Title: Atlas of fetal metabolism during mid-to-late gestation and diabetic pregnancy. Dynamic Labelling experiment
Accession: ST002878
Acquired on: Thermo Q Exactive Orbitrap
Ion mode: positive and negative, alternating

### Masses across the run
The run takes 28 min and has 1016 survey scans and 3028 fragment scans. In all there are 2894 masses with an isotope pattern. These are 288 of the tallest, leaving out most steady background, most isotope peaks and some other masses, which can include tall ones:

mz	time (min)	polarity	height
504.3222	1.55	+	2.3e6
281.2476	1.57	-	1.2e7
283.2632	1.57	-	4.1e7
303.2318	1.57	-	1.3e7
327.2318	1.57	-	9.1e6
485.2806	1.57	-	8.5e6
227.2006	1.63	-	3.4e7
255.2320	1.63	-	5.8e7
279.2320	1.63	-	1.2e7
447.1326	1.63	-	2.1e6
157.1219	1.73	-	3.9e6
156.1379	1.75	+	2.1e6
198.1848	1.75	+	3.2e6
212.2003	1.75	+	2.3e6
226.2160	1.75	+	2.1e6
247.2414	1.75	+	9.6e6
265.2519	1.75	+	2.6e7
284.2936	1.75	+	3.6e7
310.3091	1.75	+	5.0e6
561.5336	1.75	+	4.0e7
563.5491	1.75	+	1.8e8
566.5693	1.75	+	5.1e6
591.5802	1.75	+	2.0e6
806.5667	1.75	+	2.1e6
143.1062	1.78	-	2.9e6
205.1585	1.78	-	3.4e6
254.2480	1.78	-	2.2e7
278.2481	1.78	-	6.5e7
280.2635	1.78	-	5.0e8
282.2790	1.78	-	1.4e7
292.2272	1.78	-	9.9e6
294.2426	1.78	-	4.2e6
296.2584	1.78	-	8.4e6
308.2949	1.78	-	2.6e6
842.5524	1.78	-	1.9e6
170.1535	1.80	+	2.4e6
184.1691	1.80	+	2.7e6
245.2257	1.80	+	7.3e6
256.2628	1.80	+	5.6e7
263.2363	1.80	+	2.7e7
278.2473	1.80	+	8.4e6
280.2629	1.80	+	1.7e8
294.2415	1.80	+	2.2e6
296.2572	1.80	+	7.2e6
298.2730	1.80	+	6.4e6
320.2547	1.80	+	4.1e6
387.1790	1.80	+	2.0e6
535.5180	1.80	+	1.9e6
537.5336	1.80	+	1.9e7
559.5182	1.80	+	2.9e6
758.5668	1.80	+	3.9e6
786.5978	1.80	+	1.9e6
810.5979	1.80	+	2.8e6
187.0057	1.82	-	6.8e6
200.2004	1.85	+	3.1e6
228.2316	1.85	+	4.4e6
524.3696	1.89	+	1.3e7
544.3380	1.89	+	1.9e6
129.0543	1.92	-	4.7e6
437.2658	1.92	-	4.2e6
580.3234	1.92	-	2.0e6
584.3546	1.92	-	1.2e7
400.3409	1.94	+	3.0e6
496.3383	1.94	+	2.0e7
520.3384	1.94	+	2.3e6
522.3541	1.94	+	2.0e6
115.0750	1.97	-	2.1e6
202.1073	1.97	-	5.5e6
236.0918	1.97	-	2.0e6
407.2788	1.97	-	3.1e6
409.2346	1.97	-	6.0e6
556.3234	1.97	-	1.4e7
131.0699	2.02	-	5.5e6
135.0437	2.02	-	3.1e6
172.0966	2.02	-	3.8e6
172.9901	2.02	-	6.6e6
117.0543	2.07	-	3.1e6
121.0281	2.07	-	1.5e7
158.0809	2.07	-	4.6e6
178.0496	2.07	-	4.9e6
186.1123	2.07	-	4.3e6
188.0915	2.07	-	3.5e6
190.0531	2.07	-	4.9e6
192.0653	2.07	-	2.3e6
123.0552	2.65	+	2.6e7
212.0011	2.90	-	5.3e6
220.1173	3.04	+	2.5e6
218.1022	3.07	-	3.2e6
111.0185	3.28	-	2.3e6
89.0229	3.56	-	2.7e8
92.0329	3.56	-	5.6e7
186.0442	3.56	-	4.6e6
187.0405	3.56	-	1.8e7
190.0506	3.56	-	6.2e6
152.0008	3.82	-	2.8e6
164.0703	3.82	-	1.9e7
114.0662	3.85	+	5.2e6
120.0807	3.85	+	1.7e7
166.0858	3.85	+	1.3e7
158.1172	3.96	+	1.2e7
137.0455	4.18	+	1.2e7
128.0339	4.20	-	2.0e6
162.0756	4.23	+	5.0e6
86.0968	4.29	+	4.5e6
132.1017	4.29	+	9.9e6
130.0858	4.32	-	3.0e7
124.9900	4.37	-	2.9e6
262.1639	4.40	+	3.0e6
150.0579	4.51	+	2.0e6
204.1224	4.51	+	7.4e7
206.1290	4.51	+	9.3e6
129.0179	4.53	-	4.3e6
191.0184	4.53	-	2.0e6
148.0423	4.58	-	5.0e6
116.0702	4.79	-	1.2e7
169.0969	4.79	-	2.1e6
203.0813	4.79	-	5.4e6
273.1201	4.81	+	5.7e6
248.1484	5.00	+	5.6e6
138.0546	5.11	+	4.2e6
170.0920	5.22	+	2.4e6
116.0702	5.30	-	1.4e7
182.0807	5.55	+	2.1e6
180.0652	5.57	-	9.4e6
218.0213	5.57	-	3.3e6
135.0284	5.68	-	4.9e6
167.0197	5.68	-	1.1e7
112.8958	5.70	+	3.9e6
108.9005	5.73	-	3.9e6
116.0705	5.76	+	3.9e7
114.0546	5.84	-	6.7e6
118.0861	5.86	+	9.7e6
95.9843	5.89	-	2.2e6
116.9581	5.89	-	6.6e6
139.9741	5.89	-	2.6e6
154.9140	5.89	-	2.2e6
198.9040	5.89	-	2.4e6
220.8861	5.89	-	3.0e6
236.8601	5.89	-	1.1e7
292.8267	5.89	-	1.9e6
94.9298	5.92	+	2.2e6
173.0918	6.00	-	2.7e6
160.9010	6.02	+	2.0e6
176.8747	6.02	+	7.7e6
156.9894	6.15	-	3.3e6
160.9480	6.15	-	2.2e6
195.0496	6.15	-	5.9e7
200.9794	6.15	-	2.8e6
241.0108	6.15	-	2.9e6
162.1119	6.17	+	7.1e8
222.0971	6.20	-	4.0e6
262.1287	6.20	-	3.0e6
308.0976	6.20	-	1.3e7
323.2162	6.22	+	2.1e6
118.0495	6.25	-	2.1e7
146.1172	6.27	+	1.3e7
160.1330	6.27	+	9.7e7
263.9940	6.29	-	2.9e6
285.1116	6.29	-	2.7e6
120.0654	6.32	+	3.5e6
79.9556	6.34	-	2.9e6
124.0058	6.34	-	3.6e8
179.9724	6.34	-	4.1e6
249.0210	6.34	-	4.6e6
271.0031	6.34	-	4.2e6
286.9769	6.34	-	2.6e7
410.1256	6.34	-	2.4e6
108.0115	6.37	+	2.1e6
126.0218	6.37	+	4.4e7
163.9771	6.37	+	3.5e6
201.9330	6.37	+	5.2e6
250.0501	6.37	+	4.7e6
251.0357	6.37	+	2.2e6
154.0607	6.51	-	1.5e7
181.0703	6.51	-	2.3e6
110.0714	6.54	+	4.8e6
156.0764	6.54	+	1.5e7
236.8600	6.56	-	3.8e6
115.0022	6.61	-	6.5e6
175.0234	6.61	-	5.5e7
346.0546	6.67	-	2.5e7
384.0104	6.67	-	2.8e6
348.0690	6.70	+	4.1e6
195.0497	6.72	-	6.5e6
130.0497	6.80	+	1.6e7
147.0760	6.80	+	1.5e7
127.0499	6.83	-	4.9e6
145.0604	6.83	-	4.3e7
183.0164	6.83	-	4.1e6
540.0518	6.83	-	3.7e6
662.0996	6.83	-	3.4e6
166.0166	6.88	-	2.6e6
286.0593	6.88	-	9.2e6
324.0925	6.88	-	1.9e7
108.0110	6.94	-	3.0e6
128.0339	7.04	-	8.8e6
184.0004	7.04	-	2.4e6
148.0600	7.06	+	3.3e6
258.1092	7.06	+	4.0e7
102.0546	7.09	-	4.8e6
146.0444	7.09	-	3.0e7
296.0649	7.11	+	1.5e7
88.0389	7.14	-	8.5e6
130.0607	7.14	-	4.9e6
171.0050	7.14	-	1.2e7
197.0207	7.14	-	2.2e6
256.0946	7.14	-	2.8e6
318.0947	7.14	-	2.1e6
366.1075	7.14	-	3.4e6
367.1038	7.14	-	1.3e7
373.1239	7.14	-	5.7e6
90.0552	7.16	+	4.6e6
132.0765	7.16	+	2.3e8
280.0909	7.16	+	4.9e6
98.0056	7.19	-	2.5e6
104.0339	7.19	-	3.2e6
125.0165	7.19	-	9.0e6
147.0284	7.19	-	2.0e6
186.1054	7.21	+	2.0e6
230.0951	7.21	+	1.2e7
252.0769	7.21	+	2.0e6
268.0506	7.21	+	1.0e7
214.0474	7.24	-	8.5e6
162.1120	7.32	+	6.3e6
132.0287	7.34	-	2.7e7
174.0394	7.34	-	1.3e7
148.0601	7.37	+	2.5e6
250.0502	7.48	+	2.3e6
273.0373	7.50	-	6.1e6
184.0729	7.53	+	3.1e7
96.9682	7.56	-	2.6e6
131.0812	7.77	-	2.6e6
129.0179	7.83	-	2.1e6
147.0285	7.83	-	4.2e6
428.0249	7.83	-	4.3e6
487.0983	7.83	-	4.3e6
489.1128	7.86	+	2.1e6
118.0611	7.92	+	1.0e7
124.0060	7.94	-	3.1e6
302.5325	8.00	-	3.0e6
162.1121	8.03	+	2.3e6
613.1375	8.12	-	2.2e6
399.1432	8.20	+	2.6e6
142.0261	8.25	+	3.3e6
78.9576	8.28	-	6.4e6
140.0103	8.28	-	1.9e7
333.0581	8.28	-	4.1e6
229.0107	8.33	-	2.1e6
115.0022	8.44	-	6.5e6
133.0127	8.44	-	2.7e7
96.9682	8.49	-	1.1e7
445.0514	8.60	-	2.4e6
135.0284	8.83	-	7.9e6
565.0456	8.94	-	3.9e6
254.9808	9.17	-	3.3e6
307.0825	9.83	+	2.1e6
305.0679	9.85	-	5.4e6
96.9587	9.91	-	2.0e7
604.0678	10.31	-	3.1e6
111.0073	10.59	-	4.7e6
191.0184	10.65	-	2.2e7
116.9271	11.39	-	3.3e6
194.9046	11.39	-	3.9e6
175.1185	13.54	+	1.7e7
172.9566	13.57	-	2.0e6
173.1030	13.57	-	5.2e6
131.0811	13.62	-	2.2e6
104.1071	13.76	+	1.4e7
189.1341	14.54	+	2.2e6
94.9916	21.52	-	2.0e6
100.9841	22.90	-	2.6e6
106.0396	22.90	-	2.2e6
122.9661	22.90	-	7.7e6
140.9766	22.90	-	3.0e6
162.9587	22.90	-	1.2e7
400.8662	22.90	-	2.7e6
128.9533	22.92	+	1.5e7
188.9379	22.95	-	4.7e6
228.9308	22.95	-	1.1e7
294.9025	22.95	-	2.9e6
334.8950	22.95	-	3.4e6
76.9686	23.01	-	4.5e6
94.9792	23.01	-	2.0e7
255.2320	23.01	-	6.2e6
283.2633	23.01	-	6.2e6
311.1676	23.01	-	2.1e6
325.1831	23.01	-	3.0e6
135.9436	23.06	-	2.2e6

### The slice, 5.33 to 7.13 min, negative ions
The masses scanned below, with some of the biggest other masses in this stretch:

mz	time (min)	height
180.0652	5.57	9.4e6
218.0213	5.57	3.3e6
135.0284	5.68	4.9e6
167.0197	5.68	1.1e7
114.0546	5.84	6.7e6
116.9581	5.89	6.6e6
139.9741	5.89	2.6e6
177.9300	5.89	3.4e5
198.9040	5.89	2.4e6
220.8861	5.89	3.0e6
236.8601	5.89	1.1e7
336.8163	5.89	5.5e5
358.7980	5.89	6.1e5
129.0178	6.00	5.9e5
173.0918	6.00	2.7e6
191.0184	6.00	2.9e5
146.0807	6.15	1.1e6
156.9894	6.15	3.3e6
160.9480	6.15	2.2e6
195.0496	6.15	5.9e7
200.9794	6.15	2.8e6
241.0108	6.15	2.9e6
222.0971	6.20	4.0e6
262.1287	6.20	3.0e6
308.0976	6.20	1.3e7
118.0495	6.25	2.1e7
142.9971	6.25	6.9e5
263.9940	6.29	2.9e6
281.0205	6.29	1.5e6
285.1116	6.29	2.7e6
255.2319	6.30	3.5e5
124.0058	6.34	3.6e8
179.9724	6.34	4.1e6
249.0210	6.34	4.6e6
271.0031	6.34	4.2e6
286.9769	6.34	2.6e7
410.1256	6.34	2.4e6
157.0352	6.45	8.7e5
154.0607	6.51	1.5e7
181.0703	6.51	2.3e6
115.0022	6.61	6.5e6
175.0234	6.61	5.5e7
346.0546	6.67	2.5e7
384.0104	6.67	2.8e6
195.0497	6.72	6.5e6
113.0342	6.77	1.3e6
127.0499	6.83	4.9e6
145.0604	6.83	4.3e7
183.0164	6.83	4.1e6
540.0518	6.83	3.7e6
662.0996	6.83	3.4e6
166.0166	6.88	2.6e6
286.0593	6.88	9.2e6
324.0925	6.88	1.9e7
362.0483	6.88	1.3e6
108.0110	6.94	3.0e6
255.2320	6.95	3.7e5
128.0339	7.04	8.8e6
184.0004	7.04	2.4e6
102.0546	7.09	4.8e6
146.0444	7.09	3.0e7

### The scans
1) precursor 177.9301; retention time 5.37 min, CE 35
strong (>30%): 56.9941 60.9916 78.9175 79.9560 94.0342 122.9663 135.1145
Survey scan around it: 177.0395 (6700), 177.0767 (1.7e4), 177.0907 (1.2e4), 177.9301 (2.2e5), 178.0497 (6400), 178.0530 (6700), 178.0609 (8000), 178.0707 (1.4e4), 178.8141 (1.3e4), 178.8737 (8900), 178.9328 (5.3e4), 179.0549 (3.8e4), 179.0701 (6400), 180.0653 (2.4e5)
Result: Likely inorganic or metal-containing ion. Estimated probability 0.80.

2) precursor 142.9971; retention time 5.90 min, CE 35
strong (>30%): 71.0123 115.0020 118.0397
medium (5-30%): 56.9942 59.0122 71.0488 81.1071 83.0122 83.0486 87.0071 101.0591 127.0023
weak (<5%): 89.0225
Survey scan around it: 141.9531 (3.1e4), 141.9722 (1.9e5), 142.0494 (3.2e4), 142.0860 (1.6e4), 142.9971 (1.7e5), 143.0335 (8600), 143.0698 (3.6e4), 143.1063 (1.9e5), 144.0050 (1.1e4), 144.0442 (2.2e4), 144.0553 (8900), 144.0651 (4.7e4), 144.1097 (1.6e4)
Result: Best ion formula, uncertain: C5H3O5-. This scan alone may not settle the call. Some main peaks are unassigned, so the spectrum may be mixed. The spectrum may be mixed.

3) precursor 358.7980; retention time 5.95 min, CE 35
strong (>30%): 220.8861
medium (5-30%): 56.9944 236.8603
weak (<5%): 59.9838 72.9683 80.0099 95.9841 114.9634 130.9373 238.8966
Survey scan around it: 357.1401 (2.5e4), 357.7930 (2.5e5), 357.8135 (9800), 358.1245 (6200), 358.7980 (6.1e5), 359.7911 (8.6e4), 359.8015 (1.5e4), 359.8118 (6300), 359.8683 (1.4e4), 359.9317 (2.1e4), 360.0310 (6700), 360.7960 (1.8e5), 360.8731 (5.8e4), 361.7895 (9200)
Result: Likely inorganic or metal-containing ion. Estimated probability 0.80.

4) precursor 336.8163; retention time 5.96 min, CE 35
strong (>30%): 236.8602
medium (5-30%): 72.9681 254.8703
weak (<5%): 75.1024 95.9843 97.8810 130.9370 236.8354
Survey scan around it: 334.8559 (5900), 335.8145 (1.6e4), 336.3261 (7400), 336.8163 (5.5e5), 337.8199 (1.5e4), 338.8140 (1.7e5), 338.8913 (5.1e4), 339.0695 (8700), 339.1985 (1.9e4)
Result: Likely inorganic or metal-containing ion. Estimated probability 0.80.

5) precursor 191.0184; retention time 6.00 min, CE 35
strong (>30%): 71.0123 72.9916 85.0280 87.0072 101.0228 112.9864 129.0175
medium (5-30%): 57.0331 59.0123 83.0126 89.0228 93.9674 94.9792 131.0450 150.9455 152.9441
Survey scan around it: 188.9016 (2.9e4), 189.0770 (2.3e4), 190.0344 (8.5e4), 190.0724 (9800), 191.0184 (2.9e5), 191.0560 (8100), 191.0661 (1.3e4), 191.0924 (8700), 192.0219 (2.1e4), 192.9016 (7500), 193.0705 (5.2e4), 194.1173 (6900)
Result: The ion is C6H7O7-. This scan alone may not settle the call. Some main peaks are unassigned, so the spectrum may be mixed.

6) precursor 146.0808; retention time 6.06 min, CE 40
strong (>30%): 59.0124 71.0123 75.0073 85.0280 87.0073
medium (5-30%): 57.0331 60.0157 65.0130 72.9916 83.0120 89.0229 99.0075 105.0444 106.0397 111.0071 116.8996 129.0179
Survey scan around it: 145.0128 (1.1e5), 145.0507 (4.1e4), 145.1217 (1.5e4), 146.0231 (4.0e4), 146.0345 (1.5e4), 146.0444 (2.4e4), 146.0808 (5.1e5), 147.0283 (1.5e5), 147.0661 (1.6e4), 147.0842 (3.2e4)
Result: The ion is C6H12NO3-. This scan alone may not settle the call.

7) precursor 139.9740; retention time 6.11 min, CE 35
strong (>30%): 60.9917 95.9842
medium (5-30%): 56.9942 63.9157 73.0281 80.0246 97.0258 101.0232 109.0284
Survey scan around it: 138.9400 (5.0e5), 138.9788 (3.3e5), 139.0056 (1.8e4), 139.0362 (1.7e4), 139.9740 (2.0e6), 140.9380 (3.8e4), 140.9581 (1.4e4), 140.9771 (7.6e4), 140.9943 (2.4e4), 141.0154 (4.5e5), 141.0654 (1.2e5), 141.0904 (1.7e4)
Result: Mass differences fit CO2 to 95.9842.

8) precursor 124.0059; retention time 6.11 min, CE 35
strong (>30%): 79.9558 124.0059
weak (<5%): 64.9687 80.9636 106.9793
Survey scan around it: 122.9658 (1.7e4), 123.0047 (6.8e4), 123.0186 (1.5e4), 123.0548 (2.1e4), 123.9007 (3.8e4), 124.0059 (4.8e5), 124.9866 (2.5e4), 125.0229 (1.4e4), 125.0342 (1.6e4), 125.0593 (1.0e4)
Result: Likely inorganic or metal-containing ion. Estimated probability 0.80.

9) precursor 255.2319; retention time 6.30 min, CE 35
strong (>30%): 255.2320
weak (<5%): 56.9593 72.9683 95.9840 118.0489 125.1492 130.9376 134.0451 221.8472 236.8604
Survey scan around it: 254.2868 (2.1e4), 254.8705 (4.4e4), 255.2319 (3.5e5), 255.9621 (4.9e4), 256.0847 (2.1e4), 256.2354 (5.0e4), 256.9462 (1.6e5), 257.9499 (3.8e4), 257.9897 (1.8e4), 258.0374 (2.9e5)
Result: Best ion formula, uncertain: C16H31O2-.

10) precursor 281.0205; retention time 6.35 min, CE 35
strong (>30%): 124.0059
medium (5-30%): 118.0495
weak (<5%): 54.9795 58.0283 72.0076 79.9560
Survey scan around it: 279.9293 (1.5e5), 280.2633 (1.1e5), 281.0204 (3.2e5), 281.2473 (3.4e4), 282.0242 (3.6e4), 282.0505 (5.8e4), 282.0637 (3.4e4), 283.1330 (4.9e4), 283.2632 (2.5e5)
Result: Best ion formula, uncertain: C6H15ClO8P-. Another ion of the same compound would help confirm this.

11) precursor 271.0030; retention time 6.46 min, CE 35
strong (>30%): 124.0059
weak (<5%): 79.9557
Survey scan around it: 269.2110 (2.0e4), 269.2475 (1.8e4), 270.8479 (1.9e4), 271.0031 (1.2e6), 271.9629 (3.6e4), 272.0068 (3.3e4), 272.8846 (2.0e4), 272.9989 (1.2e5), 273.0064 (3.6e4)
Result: Best ion formula, uncertain: C4H12N2NaO6S2-. Another ion of the same compound would help confirm this. Some main peaks are unassigned, so the spectrum may be mixed.

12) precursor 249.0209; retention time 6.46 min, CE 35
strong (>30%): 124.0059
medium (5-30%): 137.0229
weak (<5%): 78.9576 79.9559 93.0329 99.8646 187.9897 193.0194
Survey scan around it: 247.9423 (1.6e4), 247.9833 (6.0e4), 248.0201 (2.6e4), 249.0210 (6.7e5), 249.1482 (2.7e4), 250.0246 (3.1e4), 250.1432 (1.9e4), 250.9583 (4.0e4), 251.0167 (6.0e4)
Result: Best ion formula, uncertain: C4H13N2O6S2-. Some main peaks are unassigned, so the spectrum may be mixed.

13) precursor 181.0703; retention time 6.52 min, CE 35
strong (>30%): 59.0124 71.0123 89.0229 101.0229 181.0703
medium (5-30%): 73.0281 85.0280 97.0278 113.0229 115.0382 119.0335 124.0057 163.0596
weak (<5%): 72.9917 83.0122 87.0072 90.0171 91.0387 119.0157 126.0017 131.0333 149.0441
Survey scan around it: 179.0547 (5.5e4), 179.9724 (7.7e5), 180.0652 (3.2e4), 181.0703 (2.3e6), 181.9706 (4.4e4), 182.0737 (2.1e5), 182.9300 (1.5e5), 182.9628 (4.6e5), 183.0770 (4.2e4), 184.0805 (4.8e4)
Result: Best ion formula, uncertain: C6H13O6-. This spectrum alone may not be enough to confirm it. Some main peaks are unassigned, so the spectrum may be mixed.

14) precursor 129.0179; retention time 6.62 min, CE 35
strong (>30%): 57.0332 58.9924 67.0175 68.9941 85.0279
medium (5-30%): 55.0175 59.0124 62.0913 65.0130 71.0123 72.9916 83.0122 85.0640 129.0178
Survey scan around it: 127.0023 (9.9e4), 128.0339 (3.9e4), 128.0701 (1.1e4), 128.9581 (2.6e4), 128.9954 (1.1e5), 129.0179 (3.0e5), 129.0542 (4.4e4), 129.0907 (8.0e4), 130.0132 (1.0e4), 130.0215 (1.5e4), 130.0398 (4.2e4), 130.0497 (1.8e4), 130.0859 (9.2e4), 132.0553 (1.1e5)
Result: Mass differences fit CO2 to 85.0279, CH2O2 to 83.0122.

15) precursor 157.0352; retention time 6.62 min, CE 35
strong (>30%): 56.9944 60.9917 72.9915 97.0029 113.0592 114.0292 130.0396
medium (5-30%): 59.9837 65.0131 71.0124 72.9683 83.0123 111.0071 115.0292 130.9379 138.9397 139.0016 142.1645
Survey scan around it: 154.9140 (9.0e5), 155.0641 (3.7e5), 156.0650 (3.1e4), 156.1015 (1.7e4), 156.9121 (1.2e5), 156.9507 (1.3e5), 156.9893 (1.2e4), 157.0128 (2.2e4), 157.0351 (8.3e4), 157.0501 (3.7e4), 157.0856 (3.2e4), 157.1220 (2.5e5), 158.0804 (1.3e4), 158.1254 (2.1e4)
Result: The ion is C4H5N4O3-. This scan alone may not settle the call. The spectrum may be mixed.

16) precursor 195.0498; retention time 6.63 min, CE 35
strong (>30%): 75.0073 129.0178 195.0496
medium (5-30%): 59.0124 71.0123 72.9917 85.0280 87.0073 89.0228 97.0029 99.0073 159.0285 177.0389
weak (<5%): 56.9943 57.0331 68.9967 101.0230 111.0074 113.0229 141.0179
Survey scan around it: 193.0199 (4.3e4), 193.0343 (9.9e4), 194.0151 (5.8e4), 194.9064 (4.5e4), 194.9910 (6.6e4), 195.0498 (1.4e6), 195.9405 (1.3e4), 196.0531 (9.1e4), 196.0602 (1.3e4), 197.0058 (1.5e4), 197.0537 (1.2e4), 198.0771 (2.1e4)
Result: The ion is C6H11O7-. This scan alone may not settle the call.

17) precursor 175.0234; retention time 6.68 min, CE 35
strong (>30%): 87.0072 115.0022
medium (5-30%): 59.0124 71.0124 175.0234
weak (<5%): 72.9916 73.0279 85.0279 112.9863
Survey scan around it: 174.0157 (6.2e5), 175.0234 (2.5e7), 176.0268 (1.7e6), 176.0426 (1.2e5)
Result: Best ion formula, uncertain: C6H7O6-. This spectrum alone may not be enough to confirm it. Some main peaks are unassigned, so the spectrum may be mixed.

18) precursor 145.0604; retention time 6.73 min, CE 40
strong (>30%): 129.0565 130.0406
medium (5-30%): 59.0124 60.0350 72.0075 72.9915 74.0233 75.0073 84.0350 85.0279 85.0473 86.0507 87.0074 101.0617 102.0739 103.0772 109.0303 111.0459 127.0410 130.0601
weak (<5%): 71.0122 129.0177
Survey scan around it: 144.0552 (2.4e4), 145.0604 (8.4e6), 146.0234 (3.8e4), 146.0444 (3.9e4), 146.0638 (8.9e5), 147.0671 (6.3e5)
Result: Best ion formula, uncertain: C5H9N2O3-. This scan alone may not settle the call. Some main peaks are unassigned, so the spectrum may be mixed.

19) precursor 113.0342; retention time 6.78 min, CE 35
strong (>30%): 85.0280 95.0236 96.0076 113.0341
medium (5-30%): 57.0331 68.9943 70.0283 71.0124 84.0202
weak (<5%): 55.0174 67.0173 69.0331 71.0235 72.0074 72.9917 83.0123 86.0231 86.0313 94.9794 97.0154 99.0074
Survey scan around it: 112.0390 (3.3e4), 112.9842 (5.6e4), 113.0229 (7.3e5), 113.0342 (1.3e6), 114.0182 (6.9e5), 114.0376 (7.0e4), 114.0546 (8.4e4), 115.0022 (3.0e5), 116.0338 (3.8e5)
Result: Mass differences fit NH3 to 96.0076, H2O to 95.0236, HNCO to 70.0283.

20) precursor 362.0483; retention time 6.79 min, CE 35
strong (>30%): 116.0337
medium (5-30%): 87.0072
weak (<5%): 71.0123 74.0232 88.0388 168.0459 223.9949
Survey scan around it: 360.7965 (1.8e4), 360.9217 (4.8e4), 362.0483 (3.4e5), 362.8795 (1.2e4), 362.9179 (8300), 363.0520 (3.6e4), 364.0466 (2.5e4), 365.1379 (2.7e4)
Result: No confident match or formula.

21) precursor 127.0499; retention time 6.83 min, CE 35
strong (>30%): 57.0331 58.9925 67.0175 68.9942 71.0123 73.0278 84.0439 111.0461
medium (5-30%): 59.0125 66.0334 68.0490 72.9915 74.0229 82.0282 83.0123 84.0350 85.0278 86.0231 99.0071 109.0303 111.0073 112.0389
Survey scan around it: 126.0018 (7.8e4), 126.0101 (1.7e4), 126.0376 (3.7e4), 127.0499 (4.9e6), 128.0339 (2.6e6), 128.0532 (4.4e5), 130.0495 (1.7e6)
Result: Mass differences fit HNCO to 84.0439, CH3NO to 82.0282.

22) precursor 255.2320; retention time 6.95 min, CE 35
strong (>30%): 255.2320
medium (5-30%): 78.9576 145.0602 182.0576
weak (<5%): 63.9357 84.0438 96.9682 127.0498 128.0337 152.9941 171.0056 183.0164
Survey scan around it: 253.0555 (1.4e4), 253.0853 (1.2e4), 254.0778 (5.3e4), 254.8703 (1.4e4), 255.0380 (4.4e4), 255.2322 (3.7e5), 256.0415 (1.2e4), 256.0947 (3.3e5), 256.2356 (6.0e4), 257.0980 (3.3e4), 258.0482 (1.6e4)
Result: Ion C16H31O2-, likely [M-H]- of C16H32O2; structure open.

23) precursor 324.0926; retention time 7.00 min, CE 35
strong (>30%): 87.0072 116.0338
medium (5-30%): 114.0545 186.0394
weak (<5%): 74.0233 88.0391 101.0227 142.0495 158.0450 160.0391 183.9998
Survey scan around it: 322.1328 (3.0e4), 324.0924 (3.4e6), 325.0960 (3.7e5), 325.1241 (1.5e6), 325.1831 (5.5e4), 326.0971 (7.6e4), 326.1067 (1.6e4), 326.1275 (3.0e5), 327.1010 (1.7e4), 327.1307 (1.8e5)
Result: Tentatively N-Glycolylneuraminic acid, O=C(CO)NC1C(O)CC(O)(C(=O)O)OC1C(O)C(O)CO (C11H19NO10, [M-H]-).

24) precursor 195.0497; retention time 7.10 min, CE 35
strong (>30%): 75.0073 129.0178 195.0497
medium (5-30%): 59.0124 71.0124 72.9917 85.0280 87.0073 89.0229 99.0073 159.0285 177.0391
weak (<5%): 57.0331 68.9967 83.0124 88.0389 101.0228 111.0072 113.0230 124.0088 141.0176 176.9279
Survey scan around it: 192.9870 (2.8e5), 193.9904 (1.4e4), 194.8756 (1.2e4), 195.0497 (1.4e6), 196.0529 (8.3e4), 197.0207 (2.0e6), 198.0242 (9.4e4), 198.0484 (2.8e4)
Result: The ion is C6H11O7-. This scan alone may not settle the call.

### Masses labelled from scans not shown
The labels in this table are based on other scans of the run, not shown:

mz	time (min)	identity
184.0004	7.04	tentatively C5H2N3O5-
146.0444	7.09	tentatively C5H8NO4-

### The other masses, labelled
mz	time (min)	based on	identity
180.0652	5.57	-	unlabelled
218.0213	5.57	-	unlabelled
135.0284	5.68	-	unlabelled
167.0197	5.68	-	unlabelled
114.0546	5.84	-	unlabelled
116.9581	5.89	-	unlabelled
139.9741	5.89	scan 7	unlabelled
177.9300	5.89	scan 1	probably an inorganic or metal-containing ion
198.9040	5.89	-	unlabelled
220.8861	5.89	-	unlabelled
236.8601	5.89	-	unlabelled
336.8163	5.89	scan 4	probably an inorganic or metal-containing ion
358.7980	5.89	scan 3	probably an inorganic or metal-containing ion
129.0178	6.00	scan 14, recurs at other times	unlabelled (perhaps background, or a peak's tail)
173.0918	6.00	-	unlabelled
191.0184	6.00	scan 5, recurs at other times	probably C6H7O7- (the spectrum may be mixed) (perhaps background, or a peak's tail)
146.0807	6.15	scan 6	probably C6H12NO3-
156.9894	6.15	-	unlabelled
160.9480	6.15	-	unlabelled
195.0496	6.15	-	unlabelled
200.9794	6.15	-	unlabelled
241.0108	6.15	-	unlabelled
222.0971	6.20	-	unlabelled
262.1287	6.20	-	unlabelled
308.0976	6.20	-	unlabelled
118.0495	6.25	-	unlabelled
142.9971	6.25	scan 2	tentatively C5H3O5- (the spectrum may be mixed)
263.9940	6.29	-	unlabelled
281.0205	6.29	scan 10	tentatively C6H15ClO8P-
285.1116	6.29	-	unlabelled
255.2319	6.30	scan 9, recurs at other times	tentatively C16H31O2- (perhaps background, or a peak's tail)
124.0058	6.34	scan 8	probably an inorganic or metal-containing ion
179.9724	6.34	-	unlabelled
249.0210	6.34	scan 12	tentatively C4H13N2O6S2- (the spectrum may be mixed)
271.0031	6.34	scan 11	tentatively C4H12N2NaO6S2- (the spectrum may be mixed)
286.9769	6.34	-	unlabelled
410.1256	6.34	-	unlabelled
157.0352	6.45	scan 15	probably C4H5N4O3- (the spectrum may be mixed)
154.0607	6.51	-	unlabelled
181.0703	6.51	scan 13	tentatively C6H13O6- (the spectrum may be mixed)
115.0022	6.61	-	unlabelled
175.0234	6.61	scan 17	tentatively C6H7O6- (the spectrum may be mixed)
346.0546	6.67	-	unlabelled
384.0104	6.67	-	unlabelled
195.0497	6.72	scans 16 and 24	probably C6H11O7-
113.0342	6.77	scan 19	unlabelled
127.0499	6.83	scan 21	unlabelled
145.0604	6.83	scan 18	tentatively C5H9N2O3- (the spectrum may be mixed)
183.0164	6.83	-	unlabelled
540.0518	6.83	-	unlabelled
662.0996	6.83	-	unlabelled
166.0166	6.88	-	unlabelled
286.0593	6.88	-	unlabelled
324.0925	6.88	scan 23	tentatively N-Glycolylneuraminic acid, C11H19NO10 [M-H]-
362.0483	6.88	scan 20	unlabelled
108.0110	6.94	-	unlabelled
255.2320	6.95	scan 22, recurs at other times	probably C16H32O2 [M-H]- (perhaps background, or a peak's tail)
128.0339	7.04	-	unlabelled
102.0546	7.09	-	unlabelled